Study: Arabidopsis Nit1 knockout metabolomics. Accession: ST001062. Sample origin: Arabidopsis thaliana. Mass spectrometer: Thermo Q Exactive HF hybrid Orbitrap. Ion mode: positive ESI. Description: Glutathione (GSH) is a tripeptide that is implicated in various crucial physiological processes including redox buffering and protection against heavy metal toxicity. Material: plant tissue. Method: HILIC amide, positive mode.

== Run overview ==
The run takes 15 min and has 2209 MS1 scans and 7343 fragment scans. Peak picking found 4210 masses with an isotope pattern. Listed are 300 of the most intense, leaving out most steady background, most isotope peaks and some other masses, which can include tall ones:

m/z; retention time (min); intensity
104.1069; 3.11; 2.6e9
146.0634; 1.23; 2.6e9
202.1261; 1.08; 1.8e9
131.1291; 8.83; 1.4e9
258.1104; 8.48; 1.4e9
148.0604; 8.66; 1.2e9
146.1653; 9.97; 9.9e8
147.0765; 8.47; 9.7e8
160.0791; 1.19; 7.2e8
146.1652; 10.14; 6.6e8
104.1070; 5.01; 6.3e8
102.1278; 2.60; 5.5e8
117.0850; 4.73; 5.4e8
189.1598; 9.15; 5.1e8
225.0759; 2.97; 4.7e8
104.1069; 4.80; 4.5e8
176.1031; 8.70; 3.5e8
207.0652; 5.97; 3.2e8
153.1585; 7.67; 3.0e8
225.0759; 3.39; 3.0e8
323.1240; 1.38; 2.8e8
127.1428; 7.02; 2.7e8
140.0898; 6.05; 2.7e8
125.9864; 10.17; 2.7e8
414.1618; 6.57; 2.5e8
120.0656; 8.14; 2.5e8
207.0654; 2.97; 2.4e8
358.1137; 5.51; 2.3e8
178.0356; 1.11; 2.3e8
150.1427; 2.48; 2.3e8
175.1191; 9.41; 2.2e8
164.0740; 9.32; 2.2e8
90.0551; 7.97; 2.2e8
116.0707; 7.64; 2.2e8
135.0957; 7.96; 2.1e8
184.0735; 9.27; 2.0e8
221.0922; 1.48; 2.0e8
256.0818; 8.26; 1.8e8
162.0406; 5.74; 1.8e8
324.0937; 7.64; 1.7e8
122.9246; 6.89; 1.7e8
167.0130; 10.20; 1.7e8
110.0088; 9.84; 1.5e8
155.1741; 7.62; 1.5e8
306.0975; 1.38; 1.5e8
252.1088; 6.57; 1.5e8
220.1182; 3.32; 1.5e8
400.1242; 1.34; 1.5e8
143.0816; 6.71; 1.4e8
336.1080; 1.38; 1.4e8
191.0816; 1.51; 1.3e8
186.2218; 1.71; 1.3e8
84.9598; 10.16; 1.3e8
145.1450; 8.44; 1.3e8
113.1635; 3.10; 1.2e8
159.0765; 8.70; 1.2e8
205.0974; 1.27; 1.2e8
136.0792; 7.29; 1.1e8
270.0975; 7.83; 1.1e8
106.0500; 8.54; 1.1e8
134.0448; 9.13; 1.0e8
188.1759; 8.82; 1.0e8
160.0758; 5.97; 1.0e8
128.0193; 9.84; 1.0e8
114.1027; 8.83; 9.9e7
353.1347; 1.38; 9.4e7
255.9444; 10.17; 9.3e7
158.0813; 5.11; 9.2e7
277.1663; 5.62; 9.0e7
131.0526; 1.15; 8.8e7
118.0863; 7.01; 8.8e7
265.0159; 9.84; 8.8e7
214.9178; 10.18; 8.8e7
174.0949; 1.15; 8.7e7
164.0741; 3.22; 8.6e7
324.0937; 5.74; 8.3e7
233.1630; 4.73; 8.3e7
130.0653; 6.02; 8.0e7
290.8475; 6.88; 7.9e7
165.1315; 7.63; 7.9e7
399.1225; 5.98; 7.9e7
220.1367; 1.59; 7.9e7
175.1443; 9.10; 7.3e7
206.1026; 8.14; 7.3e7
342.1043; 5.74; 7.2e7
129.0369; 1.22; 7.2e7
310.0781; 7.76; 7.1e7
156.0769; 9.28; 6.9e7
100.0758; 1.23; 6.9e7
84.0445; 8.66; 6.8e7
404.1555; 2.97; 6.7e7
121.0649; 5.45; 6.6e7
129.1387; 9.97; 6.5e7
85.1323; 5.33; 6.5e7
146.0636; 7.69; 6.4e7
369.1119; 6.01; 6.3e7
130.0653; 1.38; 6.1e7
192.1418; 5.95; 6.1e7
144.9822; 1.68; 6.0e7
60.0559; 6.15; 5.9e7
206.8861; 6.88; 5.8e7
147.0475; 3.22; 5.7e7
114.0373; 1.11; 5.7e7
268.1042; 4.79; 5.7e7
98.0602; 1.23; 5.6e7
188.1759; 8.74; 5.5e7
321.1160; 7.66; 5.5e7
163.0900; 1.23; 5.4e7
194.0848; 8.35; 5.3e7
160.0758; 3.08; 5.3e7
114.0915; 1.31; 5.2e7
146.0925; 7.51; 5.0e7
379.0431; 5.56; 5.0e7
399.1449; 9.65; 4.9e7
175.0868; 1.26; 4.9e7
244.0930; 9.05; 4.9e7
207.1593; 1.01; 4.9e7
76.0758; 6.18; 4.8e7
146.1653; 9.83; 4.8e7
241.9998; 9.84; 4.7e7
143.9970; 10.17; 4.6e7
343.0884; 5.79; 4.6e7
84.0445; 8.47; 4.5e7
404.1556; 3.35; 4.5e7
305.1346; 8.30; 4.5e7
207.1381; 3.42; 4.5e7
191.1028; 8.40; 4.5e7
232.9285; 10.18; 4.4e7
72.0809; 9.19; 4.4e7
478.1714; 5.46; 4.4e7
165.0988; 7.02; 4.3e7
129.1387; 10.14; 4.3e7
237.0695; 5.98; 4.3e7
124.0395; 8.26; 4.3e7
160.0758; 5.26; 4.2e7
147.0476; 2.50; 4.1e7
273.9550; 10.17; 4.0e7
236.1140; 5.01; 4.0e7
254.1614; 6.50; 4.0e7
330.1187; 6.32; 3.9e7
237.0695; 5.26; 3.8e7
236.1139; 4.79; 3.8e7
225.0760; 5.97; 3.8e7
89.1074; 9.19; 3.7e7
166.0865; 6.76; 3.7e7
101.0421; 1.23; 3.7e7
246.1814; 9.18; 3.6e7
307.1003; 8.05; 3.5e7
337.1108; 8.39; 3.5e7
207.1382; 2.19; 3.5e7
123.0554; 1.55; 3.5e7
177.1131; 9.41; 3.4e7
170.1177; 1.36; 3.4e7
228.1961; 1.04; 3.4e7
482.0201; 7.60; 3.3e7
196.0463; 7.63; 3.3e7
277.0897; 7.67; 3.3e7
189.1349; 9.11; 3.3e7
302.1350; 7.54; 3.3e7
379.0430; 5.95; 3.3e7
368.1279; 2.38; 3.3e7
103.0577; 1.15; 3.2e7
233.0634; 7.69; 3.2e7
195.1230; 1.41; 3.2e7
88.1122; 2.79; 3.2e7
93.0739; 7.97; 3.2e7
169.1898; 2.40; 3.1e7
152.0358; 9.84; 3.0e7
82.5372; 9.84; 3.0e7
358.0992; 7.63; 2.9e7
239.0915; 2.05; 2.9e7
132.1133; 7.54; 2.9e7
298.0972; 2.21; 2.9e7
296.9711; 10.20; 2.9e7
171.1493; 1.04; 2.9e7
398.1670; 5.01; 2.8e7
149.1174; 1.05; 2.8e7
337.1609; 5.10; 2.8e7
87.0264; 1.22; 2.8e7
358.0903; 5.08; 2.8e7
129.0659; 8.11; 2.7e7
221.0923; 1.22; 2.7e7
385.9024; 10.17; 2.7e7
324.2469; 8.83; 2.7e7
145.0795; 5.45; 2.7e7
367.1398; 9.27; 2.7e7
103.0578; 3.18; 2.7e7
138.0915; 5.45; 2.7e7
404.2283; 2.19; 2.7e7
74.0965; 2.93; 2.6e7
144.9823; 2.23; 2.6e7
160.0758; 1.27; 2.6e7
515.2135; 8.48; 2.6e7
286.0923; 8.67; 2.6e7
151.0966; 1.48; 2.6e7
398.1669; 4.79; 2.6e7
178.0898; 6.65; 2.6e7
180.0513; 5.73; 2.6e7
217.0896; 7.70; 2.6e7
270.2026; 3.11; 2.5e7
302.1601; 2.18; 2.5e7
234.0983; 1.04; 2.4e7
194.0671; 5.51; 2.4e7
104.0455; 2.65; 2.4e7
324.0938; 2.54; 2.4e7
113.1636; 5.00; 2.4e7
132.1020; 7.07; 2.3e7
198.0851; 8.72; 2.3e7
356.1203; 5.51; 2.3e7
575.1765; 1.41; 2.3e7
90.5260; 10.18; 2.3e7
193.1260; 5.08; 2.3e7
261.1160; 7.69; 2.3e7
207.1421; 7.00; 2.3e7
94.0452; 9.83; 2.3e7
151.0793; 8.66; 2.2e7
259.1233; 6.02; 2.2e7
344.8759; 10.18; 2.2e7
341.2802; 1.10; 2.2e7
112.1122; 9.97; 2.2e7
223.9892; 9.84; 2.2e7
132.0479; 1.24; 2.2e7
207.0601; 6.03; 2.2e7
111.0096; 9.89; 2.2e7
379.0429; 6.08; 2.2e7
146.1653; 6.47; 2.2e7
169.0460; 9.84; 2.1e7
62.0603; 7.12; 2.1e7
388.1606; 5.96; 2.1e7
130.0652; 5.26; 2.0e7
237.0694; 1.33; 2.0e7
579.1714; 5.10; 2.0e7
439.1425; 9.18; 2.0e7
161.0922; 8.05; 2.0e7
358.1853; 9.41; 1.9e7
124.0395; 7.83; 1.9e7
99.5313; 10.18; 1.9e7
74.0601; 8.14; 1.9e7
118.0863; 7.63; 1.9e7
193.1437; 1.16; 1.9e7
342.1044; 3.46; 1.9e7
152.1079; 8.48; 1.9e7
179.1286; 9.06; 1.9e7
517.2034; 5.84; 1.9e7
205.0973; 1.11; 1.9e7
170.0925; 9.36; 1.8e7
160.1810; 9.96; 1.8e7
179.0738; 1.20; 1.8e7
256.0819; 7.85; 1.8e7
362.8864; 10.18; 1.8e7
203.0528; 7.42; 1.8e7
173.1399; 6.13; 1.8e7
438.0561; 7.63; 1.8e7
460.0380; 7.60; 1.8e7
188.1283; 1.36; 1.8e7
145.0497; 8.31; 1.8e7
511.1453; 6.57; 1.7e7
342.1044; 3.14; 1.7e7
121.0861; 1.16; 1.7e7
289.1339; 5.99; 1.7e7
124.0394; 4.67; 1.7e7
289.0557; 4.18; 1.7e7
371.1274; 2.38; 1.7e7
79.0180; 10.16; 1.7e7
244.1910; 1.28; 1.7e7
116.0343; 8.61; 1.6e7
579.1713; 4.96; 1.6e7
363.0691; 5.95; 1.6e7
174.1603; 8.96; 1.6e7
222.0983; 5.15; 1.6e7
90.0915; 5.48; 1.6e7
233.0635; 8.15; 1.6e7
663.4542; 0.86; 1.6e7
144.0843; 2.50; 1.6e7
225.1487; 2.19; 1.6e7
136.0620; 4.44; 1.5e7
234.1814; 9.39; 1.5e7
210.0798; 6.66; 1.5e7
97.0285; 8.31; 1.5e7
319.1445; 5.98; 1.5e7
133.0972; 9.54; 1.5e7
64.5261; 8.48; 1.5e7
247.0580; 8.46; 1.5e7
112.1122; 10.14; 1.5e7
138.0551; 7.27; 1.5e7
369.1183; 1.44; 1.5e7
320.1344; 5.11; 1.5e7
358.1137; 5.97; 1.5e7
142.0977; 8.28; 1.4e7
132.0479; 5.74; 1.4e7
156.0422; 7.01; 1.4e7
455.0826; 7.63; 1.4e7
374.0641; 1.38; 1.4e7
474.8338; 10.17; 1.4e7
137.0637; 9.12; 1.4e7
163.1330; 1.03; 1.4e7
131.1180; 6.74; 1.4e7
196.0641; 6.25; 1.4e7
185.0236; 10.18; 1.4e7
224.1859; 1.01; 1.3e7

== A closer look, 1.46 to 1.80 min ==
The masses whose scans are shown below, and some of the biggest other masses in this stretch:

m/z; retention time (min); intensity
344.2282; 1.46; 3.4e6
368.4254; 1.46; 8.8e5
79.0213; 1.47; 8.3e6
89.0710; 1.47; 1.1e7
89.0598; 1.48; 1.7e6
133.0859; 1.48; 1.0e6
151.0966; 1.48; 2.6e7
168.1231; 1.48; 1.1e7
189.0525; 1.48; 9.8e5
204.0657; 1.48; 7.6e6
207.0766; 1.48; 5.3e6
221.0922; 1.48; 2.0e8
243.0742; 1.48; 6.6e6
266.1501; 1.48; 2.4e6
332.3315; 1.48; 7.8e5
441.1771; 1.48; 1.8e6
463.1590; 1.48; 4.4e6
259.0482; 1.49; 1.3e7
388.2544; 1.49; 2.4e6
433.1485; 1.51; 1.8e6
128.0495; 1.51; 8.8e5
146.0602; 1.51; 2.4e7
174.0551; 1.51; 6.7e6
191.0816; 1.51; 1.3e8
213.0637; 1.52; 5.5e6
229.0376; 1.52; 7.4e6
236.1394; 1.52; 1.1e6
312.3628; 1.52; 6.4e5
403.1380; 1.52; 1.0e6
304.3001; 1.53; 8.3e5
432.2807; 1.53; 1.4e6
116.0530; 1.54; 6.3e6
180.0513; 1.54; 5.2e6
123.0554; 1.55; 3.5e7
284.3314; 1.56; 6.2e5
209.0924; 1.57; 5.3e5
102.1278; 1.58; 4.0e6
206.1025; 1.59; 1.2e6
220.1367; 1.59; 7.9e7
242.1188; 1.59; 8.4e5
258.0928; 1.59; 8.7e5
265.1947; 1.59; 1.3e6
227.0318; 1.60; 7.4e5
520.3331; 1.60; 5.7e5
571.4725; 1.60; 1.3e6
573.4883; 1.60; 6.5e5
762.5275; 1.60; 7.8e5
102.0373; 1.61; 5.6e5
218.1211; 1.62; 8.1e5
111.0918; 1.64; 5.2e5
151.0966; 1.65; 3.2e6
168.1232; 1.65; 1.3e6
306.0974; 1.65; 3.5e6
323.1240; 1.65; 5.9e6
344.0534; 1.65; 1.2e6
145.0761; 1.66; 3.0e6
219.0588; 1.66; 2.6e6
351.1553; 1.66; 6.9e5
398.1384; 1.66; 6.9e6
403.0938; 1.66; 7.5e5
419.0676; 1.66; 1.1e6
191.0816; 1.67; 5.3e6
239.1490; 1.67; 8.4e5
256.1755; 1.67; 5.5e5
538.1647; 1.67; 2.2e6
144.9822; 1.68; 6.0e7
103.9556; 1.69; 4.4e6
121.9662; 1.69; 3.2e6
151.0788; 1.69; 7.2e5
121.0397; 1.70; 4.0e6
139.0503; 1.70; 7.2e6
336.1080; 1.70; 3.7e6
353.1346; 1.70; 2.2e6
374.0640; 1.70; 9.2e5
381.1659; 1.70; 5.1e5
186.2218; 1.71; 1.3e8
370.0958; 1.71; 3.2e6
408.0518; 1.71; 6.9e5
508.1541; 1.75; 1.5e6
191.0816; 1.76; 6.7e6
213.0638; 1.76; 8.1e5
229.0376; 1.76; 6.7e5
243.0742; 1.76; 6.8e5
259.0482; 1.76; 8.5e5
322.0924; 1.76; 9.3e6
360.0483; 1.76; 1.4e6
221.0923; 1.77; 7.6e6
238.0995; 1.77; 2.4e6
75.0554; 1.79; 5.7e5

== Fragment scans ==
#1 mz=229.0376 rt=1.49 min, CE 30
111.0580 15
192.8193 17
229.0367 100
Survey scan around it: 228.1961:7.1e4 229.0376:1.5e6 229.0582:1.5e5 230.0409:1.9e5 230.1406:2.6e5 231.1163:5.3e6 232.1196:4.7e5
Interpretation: Composition C10H10KN2O2+; not identified further. This ion alone may not settle the call.

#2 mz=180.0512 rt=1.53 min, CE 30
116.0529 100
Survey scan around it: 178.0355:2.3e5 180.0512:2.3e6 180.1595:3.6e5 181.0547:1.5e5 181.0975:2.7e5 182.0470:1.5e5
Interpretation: Likely formula C6H13NOS2 ([M+H]+, ion C6H14NOS2+).
Peak formulas, by exact mass: m/z 116.0529 C5H10NS+ (loss of CH4OS)

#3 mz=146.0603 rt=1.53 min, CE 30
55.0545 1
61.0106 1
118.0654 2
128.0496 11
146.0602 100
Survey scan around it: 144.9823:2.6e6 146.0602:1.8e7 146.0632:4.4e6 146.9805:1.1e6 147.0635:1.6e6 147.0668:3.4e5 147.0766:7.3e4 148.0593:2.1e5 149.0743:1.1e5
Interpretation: Composition C9H8NO+; not identified further.
Peak formulas, by exact mass: m/z 146.0602 C9H8NO+ (precursor); m/z 128.0496 C9H6N+ (loss of H2O); m/z 118.0654 C8H8N+ (loss of CO)

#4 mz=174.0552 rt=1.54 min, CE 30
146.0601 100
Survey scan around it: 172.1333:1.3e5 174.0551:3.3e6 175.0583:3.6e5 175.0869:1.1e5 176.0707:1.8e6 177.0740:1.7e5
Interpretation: Composition C10H8NO2+; not identified further.
Peak formulas, by exact mass: m/z 146.0601 C9H8NO+ (loss of CO)

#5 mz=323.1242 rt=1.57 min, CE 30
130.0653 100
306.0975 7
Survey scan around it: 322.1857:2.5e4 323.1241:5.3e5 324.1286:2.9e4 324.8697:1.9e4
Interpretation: Composition C15H19N2O6+; not identified further.
Chance of each structure for C15H15NO6 [M+NH4]+: 0.18 O=C1OC2C(O)COC2(O)C1(O)Cc1c[nH]c2ccccc12; 0.06 O=C1OC2C(O)COC2(OCc2c[nH]c3ccccc23)C1O; 0.76 other
Peak formulas, by exact mass: m/z 306.0975 C15H16NO6+ (loss of NH3); m/z 130.0653 C9H8N+

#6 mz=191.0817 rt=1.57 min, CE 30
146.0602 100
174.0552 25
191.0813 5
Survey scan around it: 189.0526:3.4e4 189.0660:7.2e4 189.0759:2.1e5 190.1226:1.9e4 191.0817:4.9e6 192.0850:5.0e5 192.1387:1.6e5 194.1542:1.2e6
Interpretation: Appears at about the same time as scan 1, and the two masses fit one molecule, C10H10N2O2, as [M+K]+ there and [M+H]+ here. The ion is then C10H11N2O2+.
Peak formulas, by exact mass: m/z 191.0813 C10H11N2O2+ (precursor); m/z 174.0552 C10H8NO2+ (loss of NH3); m/z 146.0602 C9H8NO+ (loss of CH3NO)

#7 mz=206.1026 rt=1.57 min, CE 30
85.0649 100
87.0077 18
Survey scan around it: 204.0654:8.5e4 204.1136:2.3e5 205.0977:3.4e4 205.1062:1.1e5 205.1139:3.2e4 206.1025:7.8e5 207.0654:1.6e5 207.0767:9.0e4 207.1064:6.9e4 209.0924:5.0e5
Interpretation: Composition C8H16NO5+; not identified further.
Peak formulas, by exact mass: m/z 87.0077 C3H3O3+; m/z 85.0649 C5H9O+

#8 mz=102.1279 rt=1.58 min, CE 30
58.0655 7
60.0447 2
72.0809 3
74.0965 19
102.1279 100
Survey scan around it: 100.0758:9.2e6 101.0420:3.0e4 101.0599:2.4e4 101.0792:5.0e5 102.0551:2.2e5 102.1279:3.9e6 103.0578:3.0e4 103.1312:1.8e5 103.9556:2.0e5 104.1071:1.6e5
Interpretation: Composition C6H16N+; not identified further. Likely class: Organonitrogen compounds.
Peak formulas, by exact mass: m/z 102.1279 C6H16N+ (precursor); m/z 74.0965 C4H12N+ (loss of C2H4); m/z 72.0809 C4H10N+ (loss of C2H6); m/z 58.0655 C3H8N+ (loss of C3H8)

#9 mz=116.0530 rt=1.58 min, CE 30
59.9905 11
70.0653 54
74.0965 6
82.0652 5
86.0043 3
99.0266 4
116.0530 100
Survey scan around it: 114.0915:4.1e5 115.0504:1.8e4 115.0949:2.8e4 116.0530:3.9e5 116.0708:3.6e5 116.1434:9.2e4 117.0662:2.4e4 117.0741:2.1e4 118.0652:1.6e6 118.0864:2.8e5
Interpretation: Appears at about the same time as scan 2, whose fragments include this mass, so it may be a piece formed before the scan. Going by this scan only: Likely formula C5H9NS ([M+H]+, ion C5H10NS+).
Chance of each structure for C5H9NS [M+H]+: 0.24 3-methylthiolan-2-imine, CC1CCSC1=N; 0.11 3-methylpyrrolidine-2-thione, CC1CCNC1=S; 0.09 piperidine-2-thione, S=C1CCCCN1; 0.05 4-methylthiolan-2-imine, CC1CSC(=N)C1; 0.51 other
Peak formulas, by exact mass: m/z 116.0530 C5H10NS+ (precursor); m/z 99.0266 C5H7S+ (loss of NH3); m/z 82.0652 C5H8N+ (loss of H2S); m/z 70.0653 C4H8N+ (loss of CH2S); m/z 59.9905 CH2NS+ (loss of C4H8)

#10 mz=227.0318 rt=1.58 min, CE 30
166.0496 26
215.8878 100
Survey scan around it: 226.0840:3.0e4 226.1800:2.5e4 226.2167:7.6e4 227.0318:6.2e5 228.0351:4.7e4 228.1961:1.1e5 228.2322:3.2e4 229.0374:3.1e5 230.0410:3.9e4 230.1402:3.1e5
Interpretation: Composition C8H12KO5+; not identified further. This ion alone may not settle the call.

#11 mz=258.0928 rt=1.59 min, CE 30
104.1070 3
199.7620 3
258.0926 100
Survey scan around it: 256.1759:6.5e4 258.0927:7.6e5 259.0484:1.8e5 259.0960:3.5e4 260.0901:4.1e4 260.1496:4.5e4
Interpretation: Composition C10H21KNO2S+; not identified further. This ion alone may not settle the call.
Peak formulas, by exact mass: m/z 258.0926 C10H21KNO2S+ (precursor); m/z 104.1070 C5H14NO+

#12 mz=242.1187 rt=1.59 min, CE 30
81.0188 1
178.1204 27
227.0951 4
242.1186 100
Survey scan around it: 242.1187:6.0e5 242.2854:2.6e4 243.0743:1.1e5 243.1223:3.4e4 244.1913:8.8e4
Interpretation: Appears at about the same time as scan 11, and the two masses fit one molecule, C10H21NO2S, as [M+K]+ there and [M+Na]+ here. So this ion is probably C10H21NNaO2S+.
Peak formulas, by exact mass: m/z 242.1186 C10H21NNaO2S+ (precursor); m/z 178.1204 C9H17NNaO+ (loss of CH4OS)

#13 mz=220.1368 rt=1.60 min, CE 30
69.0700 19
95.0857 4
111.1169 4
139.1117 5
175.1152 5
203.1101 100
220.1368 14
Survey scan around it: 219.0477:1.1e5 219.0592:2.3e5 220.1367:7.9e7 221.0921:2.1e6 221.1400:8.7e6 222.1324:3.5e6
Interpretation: Elutes with scan 11, and together they fit one molecule, C10H21NO2S, as [M+K]+ there and [M+H]+ here. So this ion is probably C10H22NO2S+.
Peak formulas, by exact mass: m/z 220.1368 C10H22NO2S+ (precursor); m/z 203.1101 C10H19O2S+ (loss of NH3); m/z 175.1152 C9H19OS+ (loss of CH3NO); m/z 139.1117 C9H15O+; m/z 111.1169 C8H15+; m/z 95.0857 C7H11+; m/z 69.0700 C5H9+

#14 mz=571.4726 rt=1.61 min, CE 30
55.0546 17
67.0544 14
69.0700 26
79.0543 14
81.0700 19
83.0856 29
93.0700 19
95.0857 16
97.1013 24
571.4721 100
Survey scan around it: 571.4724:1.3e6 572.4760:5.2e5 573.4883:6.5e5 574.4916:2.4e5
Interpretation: Composition C37H63O4+; not identified further. Likely class: Glycerolipids.
Peak formulas, by exact mass: m/z 571.4721 C37H63O4+ (precursor); m/z 97.1013 C7H13+; m/z 95.0857 C7H11+; m/z 93.0700 C7H9+; m/z 83.0856 C6H11+; m/z 81.0700 C6H9+; m/z 79.0543 C6H7+; m/z 69.0700 C5H9+; m/z 67.0544 C5H7+; m/z 55.0546 C4H7+

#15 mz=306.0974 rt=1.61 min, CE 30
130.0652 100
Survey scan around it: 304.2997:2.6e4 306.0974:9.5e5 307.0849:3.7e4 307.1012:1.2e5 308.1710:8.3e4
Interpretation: Elutes with scan 5, and together they fit one molecule, C15H15NO6, as [M+NH4]+ there and [M+H]+ here. That would make the ion C15H16NO6+.
Peak formulas, by exact mass: m/z 130.0652 C9H8N+

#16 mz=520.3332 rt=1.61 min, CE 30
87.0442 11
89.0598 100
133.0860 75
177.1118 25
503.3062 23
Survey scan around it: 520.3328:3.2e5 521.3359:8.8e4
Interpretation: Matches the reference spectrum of undecaethylene glycol. Formula C22H46O12, ion [M+NH4]+, structure OCCOCCOCCOCCOCCOCCOCCOCCOCCOCCOCCO. (Organooxygen compounds).
Peak formulas, by exact mass: m/z 503.3062 C22H47O12+ (loss of NH3); m/z 177.1118 C8H17O4+; m/z 133.0860 C6H13O3+; m/z 89.0598 C4H9O2+; m/z 87.0442 C4H7O2+

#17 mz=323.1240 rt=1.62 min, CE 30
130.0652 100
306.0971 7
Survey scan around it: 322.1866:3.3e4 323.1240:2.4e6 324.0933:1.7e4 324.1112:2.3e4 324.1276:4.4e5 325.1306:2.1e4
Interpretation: Composition C15H19N2O6+; not identified further.
Chance of each structure for C15H15NO6 [M+NH4]+: 0.18 O=C1OC2C(O)COC2(O)C1(O)Cc1c[nH]c2ccccc12; 0.06 O=C1OC2C(O)COC2(OCc2c[nH]c3ccccc23)C1O; 0.76 other
Peak formulas, by exact mass: m/z 306.0971 C15H16NO6+ (loss of NH3); m/z 130.0652 C9H8N+

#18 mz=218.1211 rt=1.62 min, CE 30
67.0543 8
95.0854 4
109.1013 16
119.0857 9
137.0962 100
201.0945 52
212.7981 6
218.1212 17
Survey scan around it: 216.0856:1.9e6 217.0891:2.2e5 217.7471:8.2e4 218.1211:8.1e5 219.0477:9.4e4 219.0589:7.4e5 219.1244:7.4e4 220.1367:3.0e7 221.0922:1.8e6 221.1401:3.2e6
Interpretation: Composition C10H20NO2S+; not identified further.
Peak formulas, by exact mass: m/z 218.1212 C10H20NO2S+ (precursor); m/z 201.0945 C10H17O2S+ (loss of NH3); m/z 137.0962 C9H13O+; m/z 119.0857 C9H11+; m/z 109.1013 C8H13+; m/z 95.0854 C7H11+; m/z 67.0543 C5H7+

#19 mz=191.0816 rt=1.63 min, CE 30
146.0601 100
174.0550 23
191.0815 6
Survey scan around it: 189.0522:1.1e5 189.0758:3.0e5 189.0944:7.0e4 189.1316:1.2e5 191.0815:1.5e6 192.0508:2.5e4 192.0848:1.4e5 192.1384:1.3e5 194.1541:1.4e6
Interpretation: Composition C10H11N2O2+; not identified further. Likely class: Indoles and derivatives.
Peak formulas, by exact mass: m/z 191.0815 C10H11N2O2+ (precursor); m/z 174.0550 C10H8NO2+ (loss of NH3); m/z 146.0601 C9H8NO+ (loss of CH3NO)

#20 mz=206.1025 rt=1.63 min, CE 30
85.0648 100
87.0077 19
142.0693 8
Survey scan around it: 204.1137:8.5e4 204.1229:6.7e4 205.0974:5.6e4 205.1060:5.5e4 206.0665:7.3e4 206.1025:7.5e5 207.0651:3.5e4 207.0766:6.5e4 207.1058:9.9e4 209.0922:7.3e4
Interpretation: Composition C8H16NO5+; not identified further.
Peak formulas, by exact mass: m/z 87.0077 C3H3O3+; m/z 85.0648 C5H9O+

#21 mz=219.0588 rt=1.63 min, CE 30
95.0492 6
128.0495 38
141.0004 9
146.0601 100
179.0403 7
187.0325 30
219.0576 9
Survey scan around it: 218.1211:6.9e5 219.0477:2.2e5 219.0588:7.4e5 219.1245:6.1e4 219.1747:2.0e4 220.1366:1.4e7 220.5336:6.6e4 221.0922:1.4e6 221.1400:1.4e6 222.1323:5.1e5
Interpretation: Likely formula C11H10N2OS ([M+H]+, ion C11H11N2OS+).
Chance of each structure for C11H10N2OS [M+H]+: 0.10 3-(Isothiocyanatomethyl)-1-methoxy-1H-indole, COn1cc(CN=C=S)c2ccccc21; 0.08 CONC(=S)c1ccc2ccccc2n1 (in silico); 0.05 3-[isothiocyanato(methoxy)methyl]-1H-indole, COC(N=C=S)c1c[nH]c2ccccc12; 0.77 other
Peak formulas, by exact mass: m/z 219.0576 C11H11N2OS+ (precursor); m/z 187.0325 C10H7N2S+ (loss of CH4O); m/z 146.0601 C9H8NO+ (loss of C2H3NS); m/z 128.0495 C9H6N+ (loss of C2H5NOS); m/z 95.0492 C6H7O+

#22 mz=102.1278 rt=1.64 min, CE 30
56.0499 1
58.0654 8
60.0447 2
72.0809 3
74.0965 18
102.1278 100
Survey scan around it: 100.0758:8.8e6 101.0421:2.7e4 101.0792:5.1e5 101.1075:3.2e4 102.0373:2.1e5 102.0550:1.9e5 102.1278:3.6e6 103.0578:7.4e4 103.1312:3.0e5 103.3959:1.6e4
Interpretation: Likely formula C6H15N ([M+H]+, ion C6H16N+). Likely class: Organonitrogen compounds.
Chance of each structure for C6H15N [M+H]+: 0.45 Triethylamine, CCN(CC)CC; 0.55 other
Peak formulas, by exact mass: m/z 102.1278 C6H16N+ (precursor); m/z 74.0965 C4H12N+ (loss of C2H4); m/z 72.0809 C4H10N+ (loss of C2H6); m/z 58.0654 C3H8N+ (loss of C3H8)

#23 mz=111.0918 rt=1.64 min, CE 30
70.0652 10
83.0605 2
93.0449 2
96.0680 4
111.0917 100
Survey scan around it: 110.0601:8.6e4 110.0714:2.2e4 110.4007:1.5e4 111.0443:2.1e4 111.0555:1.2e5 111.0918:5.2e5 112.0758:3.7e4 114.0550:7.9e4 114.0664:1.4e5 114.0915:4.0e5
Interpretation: Composition C6H11N2+; not identified further.
Peak formulas, by exact mass: m/z 111.0917 C6H11N2+ (precursor); m/z 83.0605 C4H7N2+ (loss of C2H4); m/z 70.0652 C4H8N+ (loss of C2H3N)

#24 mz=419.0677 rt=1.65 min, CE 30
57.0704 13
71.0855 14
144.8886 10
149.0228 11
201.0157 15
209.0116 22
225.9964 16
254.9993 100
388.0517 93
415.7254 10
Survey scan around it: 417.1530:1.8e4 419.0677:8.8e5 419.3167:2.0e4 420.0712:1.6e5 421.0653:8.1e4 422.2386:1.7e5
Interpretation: Likely formula C17H20N2O6S ([M+K]+, ion C17H20KN2O6S+). This ion alone may not settle the call.
Peak formulas, by exact mass: m/z 254.9993 C11H8KN2OS+; m/z 201.0157 C6H10KO5+; m/z 149.0228 C8H5O3+; m/z 71.0855 C5H11+; m/z 57.0704 C4H9+

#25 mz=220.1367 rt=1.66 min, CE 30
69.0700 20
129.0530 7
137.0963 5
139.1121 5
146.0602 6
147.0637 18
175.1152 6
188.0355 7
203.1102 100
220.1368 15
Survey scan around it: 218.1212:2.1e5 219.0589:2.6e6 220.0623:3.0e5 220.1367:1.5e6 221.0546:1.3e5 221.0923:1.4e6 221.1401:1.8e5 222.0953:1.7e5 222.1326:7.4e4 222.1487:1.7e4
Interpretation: Appears at about the same time as scan 11, and together they fit one molecule, C10H21NO2S, as [M+K]+ there and [M+H]+ here. The ion is then C10H22NO2S+.
Peak formulas, by exact mass: m/z 220.1368 C10H22NO2S+ (precursor); m/z 203.1102 C10H19O2S+ (loss of NH3); m/z 175.1152 C9H19OS+ (loss of CH3NO); m/z 139.1121 C9H15O+; m/z 137.0963 C9H13O+; m/z 69.0700 C5H9+

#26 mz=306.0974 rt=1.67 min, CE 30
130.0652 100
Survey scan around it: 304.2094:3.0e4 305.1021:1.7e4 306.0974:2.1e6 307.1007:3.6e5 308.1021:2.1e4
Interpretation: Appears at about the same time as scan 5, and the two masses fit one molecule, C15H15NO6, as [M+NH4]+ there and [M+H]+ here. So this ion is probably C15H16NO6+.
Peak formulas, by exact mass: m/z 130.0652 C9H8N+

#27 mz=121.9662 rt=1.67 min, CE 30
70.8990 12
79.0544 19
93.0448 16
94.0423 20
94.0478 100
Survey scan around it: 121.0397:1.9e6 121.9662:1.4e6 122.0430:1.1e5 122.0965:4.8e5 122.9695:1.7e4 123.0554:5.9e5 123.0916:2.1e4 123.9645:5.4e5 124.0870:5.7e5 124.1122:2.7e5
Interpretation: No formula scored well. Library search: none.

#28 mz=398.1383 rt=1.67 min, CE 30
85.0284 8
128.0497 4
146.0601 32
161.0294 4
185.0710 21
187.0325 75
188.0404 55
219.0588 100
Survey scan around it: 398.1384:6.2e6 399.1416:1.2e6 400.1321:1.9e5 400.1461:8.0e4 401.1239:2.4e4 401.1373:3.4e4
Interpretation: Elutes with scan 24, and together they fit one molecule, C17H20N2O6S, as [M+K]+ there and [M+NH4]+ here. The ion is then C17H24N3O6S+.
Peak formulas, by exact mass: m/z 219.0588 C11H11N2OS+; m/z 188.0404 C10H8N2S+•; m/z 187.0325 C10H7N2S+; m/z 185.0710 C11H9N2O+; m/z 146.0601 C9H8NO+; m/z 128.0497 C9H6N+; m/z 85.0284 C4H5O2+

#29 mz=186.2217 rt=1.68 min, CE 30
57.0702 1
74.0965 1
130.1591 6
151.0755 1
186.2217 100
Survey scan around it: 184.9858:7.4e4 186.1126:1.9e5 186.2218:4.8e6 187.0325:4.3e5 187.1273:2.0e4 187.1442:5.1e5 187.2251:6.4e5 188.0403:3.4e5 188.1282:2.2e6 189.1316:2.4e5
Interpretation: Composition C12H28N+; not identified further. Likely class: Organonitrogen compounds.
Peak formulas, by exact mass: m/z 186.2217 C12H28N+ (precursor); m/z 130.1591 C8H20N+ (loss of C4H8); m/z 74.0965 C4H12N+; m/z 57.0702 C4H9+

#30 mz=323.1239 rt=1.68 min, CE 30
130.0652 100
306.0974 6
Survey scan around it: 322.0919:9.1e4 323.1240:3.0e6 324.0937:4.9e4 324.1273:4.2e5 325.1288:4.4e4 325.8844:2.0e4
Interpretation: Composition C15H19N2O6+; not identified further.
Peak formulas, by exact mass: m/z 306.0974 C15H16NO6+ (loss of NH3); m/z 130.0652 C9H8N+

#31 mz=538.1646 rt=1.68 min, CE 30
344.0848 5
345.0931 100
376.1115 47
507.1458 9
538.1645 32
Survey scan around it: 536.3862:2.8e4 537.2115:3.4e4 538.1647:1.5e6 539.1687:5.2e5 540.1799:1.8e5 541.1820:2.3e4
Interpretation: Precursor loses C6H10O5 to 376.1115. Candidate ion formulas, none certain: C27H28N3O7S+ 0.32. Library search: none.

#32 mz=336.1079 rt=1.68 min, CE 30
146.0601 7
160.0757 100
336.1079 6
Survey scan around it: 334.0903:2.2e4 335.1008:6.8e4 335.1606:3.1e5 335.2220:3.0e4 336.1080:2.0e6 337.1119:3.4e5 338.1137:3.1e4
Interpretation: Composition C16H18NO7+; not identified further.
Peak formulas, by exact mass: m/z 336.1079 C16H18NO7+ (precursor); m/z 160.0757 C10H10NO+; m/z 146.0601 C9H8NO+

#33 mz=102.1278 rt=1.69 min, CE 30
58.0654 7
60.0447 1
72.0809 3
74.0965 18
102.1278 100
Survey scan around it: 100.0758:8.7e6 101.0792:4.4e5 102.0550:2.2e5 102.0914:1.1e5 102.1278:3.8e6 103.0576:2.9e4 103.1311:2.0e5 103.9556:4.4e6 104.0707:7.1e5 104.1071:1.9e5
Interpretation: Likely formula C6H15N ([M+H]+, ion C6H16N+). Likely class: Organonitrogen compounds.
Chance of each structure for C6H15N [M+H]+: 0.45 Triethylamine, CCN(CC)CC; 0.55 other
Peak formulas, by exact mass: m/z 102.1278 C6H16N+ (precursor); m/z 74.0965 C4H12N+ (loss of C2H4); m/z 72.0809 C4H10N+ (loss of C2H6); m/z 58.0654 C3H8N+ (loss of C3H8)

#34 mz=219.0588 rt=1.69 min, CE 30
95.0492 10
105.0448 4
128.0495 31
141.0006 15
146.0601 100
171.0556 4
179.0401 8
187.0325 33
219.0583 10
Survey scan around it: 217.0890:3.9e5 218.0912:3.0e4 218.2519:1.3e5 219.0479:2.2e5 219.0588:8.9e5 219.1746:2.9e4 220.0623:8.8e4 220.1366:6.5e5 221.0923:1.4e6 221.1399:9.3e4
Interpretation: Composition C11H11N2OS+; not identified further.
Peak formulas, by exact mass: m/z 219.0583 C11H11N2OS+ (precursor); m/z 187.0325 C10H7N2S+ (loss of CH4O); m/z 171.0556 C10H7N2O+ (loss of CH4S); m/z 146.0601 C9H8NO+ (loss of C2H3NS); m/z 128.0495 C9H6N+ (loss of C2H5NOS); m/z 105.0448 C6H5N2+; m/z 95.0492 C6H7O+

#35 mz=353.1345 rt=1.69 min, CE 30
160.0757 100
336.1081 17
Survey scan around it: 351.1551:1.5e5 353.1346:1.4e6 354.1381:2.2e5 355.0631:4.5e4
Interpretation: Tentatively Serotonin glucuronide, NCCc1c[nH]c2ccc(OC3OC(C(=O)O)C(O)C(O)C3O)cc12 or a related isomer (C16H20N2O7, [M+H]+).
Chance of each structure for C16H20N2O7 [M+H]+: 0.22 Serotonin glucuronide, NCCc1c[nH]c2ccc(OC3OC(C(=O)O)C(O)C(O)C3O)cc12; 0.78 other
Peak formulas, by exact mass: m/z 336.1081 C16H18NO7+ (loss of NH3); m/z 160.0757 C10H10NO+

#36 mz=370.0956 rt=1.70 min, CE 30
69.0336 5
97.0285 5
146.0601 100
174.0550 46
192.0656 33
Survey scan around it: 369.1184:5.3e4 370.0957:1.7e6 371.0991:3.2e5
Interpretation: Likely formula C16H19NO7S ([M+H]+, ion C16H20NO7S+).
Peak formulas, by exact mass: m/z 192.0656 C10H10NO3+; m/z 174.0550 C10H8NO2+; m/z 146.0601 C9H8NO+; m/z 97.0285 C5H5O2+; m/z 69.0336 C4H5O+

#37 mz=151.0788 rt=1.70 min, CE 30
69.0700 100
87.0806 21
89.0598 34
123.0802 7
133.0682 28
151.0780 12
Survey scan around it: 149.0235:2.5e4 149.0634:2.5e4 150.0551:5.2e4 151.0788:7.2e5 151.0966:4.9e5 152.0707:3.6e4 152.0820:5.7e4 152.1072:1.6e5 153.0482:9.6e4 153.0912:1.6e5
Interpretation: Likely formula C6H14O2S ([M+H]+, ion C6H15O2S+).
Chance of each structure for C6H14O2S [M+H]+: 0.19 5-methylsulfinylpentan-1-ol, CS(=O)CCCCCO; 0.07 2-methyl-4-methylsulfinylbutan-2-ol, CS(=O)CCC(C)(C)O; 0.03 CC(O)CCC[S+](C)[O-] (in silico); 0.03 CCCC(O)C[S+](C)[O-] (in silico); 0.68 other
Peak formulas, by exact mass: m/z 151.0780 C6H15O2S+ (precursor); m/z 133.0682 C6H13OS+ (loss of H2O); m/z 89.0598 C4H9O2+ (loss of C2H6S); m/z 87.0806 C5H11O+ (loss of CH4OS); m/z 69.0700 C5H9+

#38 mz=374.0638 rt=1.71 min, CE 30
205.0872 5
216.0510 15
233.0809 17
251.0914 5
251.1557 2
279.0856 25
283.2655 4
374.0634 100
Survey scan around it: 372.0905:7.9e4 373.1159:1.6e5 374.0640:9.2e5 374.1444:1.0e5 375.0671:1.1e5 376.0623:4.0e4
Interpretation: Composition C16H17KNO7+; not identified further. This ion alone may not settle the call.
Peak formulas, by exact mass: m/z 374.0634 C16H17KNO7+ (precursor); m/z 279.0856 C14H15O6+ (loss of C2H2KNO); m/z 251.0914 C13H15O5+; m/z 233.0809 C13H13O4+; m/z 216.0510 C8H10NO6+

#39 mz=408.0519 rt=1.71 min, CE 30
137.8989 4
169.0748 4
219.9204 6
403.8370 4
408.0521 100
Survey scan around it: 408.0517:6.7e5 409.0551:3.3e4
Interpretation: Composition C16H19KNO7S+; not identified further. This ion alone may not settle the call.

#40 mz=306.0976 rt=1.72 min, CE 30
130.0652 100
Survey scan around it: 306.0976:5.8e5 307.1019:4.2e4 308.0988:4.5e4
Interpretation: Elutes with scan 5, and together they fit one molecule, C15H15NO6, as [M+NH4]+ there and [M+H]+ here. The ion is then C15H16NO6+.
Peak formulas, by exact mass: m/z 130.0652 C9H8N+

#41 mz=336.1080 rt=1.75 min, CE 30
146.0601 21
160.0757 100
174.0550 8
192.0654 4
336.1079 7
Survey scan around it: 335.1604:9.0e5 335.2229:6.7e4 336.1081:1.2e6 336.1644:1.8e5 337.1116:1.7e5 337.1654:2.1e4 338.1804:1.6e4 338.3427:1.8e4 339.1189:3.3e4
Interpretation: Comes out with scan 35, and together they fit one molecule, C16H20N2O7, as [M+H]+ there and [M+H-NH3]+ here. The ion is then C16H18NO7+.
Peak formulas, by exact mass: m/z 336.1079 C16H18NO7+ (precursor); m/z 192.0654 C10H10NO3+; m/z 174.0550 C10H8NO2+; m/z 160.0757 C10H10NO+; m/z 146.0601 C9H8NO+

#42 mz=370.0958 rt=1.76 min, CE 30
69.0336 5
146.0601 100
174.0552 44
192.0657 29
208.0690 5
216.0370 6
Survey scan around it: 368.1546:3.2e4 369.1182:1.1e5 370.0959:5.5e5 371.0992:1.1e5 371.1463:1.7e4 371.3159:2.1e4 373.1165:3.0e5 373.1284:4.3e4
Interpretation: Likely formula C16H19NO7S ([M+H]+, ion C16H20NO7S+).
Peak formulas, by exact mass: m/z 192.0657 C10H10NO3+; m/z 174.0552 C10H8NO2+; m/z 146.0601 C9H8NO+; m/z 69.0336 C4H5O+

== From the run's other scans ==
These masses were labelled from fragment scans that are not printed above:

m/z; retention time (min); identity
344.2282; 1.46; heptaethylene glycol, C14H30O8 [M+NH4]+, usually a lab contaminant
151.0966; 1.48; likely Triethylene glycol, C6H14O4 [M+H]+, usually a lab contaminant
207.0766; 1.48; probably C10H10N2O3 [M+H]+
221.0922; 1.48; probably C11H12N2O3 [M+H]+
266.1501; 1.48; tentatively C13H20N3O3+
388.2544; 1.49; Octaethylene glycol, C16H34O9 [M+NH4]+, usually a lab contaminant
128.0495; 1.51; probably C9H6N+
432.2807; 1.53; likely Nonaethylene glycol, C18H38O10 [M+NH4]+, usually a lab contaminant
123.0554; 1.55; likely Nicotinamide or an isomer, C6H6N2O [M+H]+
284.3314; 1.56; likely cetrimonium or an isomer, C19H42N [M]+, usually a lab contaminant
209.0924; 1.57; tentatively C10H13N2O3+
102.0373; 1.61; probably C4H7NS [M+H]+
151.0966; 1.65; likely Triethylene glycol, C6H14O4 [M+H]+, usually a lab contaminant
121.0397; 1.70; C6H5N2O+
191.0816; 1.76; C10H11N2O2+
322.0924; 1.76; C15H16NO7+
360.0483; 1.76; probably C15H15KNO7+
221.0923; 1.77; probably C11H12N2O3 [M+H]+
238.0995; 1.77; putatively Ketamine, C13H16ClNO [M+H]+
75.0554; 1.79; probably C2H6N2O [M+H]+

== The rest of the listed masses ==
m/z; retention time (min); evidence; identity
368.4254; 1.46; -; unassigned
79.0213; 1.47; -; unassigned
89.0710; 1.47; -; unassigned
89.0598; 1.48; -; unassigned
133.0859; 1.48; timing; probably [M+H-H2O]+ of the molecule that gives 151.0966 (likely Triethylene glycol), usually a lab contaminant
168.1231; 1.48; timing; probably [M+NH4]+ of the molecule that gives 151.0966 (likely Triethylene glycol), usually a lab contaminant
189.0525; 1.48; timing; probably [M+K]+ of the molecule that gives 151.0966 (likely Triethylene glycol), usually a lab contaminant
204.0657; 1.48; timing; probably [M+H-NH3]+ of the molecule that gives 221.0922 (C11H12N2O3)
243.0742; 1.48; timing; probably [M+Na]+ of the molecule that gives 221.0922 (C11H12N2O3)
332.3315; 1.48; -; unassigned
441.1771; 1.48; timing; probably [2M+H]+ of the molecule that gives 221.0922 (C11H12N2O3)
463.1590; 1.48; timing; probably [2M+Na]+ of the molecule that gives 221.0922 (C11H12N2O3)
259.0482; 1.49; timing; probably [M+K]+ of the molecule that gives 221.0922 (C11H12N2O3)
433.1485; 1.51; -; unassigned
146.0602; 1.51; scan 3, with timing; C9H8NO+, probably an in-source fragment of the molecule that gives 191.0816 (C10H10N2O2)
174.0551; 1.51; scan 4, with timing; probably [M+H-NH3]+ of the molecule that gives 191.0816 (C10H10N2O2)
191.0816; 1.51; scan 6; C10H11N2O2+, which with 213.0637, 229.0376, 403.1380, 174.0551 and 146.0602 fits [M+H]+ of C10H10N2O2
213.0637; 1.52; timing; probably [M+Na]+ of the molecule that gives 191.0816 (C10H10N2O2)
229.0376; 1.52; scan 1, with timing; probably [M+K]+ of the molecule that gives 191.0816 (C10H10N2O2)
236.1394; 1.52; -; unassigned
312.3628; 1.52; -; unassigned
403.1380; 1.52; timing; probably [2M+Na]+ of the molecule that gives 191.0816 (C10H10N2O2)
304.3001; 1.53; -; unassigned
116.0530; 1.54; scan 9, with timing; C5H10NS+, probably an in-source fragment of the molecule that gives 180.0513 (C6H13NOS2)
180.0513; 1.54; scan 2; probably C6H13NOS2 [M+H]+
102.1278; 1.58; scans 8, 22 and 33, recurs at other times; probably C6H15N [M+H]+ (perhaps background, or a peak's tail)
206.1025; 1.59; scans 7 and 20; C8H16NO5+
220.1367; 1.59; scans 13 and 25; C10H22NO2S+, which with 242.1188 and 258.0928 fits [M+H]+ of C10H21NO2S
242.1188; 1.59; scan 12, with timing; probably [M+Na]+ of the molecule that gives 220.1367 (C10H21NO2S)
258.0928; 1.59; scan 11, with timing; probably [M+K]+ of the molecule that gives 220.1367 (C10H21NO2S)
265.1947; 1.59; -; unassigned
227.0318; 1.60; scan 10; probably C8H12KO5+
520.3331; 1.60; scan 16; putatively undecaethylene glycol, C22H46O12 [M+NH4]+, usually a lab contaminant
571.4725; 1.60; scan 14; C37H63O4+
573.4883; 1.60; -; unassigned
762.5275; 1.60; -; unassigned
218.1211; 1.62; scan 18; C10H20NO2S+
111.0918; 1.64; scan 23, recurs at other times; C6H11N2+ (perhaps background, or a peak's tail)
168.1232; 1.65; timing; probably [M+NH4]+ of the molecule that gives 151.0966 (likely Triethylene glycol), usually a lab contaminant
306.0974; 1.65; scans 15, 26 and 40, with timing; probably [M+H]+ of the molecule that gives 323.1240 (C15H15NO6)
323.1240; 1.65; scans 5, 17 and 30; C15H19N2O6+, which with 306.0974 and 344.0534 fits [M+NH4]+ of C15H15NO6
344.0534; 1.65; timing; probably [M+K]+ of the molecule that gives 323.1240 (C15H15NO6)
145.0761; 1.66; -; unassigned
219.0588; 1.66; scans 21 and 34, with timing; C11H11N2OS+, probably an in-source fragment of the molecule that gives 398.1384 (C17H20N2O6S)
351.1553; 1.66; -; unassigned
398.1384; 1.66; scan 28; probably C17H20N2O6S [M+NH4]+
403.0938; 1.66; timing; probably [M+Na]+ of the molecule that gives 398.1384 (C17H20N2O6S)
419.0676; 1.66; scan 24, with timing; probably [M+K]+ of the molecule that gives 398.1384 (C17H20N2O6S)
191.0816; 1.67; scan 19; C10H11N2O2+
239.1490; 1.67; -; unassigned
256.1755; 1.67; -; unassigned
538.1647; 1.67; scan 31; unassigned
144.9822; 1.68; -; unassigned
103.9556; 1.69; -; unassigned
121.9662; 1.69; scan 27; unassigned
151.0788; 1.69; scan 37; probably C6H14O2S [M+H]+
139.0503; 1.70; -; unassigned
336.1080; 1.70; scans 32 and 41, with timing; probably [M+H-NH3]+ of the molecule that gives 353.1346 (tentatively Serotonin glucuronide or an isomer)
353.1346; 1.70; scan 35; tentatively Serotonin glucuronide or an isomer, C16H20N2O7 [M+H]+
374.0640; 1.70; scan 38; probably C16H17KNO7+
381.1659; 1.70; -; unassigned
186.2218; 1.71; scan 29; C12H28N+
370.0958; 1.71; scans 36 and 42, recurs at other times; probably C16H19NO7S [M+H]+ (perhaps background, or a peak's tail)
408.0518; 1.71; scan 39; probably C16H19KNO7S+
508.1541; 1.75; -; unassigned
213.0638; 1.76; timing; probably [M+Na]+ of the molecule that gives 191.0816 (C10H10N2O2)
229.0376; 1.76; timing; probably [M+K]+ of the molecule that gives 191.0816 (C10H10N2O2)
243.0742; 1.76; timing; probably [M+Na]+ of the molecule that gives 221.0923 (C11H12N2O3)
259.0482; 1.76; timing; probably [M+K]+ of the molecule that gives 221.0923 (C11H12N2O3)

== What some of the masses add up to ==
- At 1.48 min, 4 masses probably come from one molecule, likely Triethylene glycol (C6H14O4), usually a lab contaminant: 151.0966 [M+H]+, 168.1231 [M+NH4]+, 189.0525 [M+K]+ and 133.0859 [M+H-H2O]+.
- At 1.48 min, 6 masses probably come from one molecule, C11H12N2O3: 221.0922 [M+H]+, 243.0742 [M+Na]+, 259.0482 [M+K]+, 441.1771 [2M+H]+, 463.1590 [2M+Na]+ and 204.0657 [M+H-NH3]+.
- At 1.51 min, 6 masses probably come from one molecule, C10H10N2O2: 191.0816 [M+H]+, 213.0637 [M+Na]+, 229.0376 [M+K]+, 403.1380 [2M+Na]+, 174.0551 [M+H-NH3]+ and 146.0602 fragment.
- At 1.54 min, 2 masses probably come from one molecule, C6H13NOS2: 180.0513 [M+H]+ and 116.0530 fragment.
- At 1.59 min, 3 masses probably come from one molecule, C10H21NO2S: 220.1367 [M+H]+, 242.1188 [M+Na]+ and 258.0928 [M+K]+.
- At 1.65 min, 2 masses probably come from one molecule, likely Triethylene glycol (C6H14O4), usually a lab contaminant: 151.0966 [M+H]+ and 168.1232 [M+NH4]+.
- At 1.65 min, 3 masses probably come from one molecule, C15H15NO6: 323.1240 [M+NH4]+, 306.0974 [M+H]+ and 344.0534 [M+K]+.
- At 1.66 min, 4 masses probably come from one molecule, C17H20N2O6S: 398.1384 [M+NH4]+, 403.0938 [M+Na]+, 419.0676 [M+K]+ and 219.0588 fragment.
- At 1.70 min, 2 masses probably come from one molecule, tentatively Serotonin glucuronide or an isomer (C16H20N2O7): 353.1346 [M+H]+ and 336.1080 [M+H-NH3]+.
- At 1.76 min, 3 masses probably come from one molecule, C10H10N2O2: 191.0816 [M+H]+, 213.0638 [M+Na]+ and 229.0376 [M+K]+.
- At 1.77 min, 3 masses probably come from one molecule, C11H12N2O3: 221.0923 [M+H]+, 243.0742 [M+Na]+ and 259.0482 [M+K]+.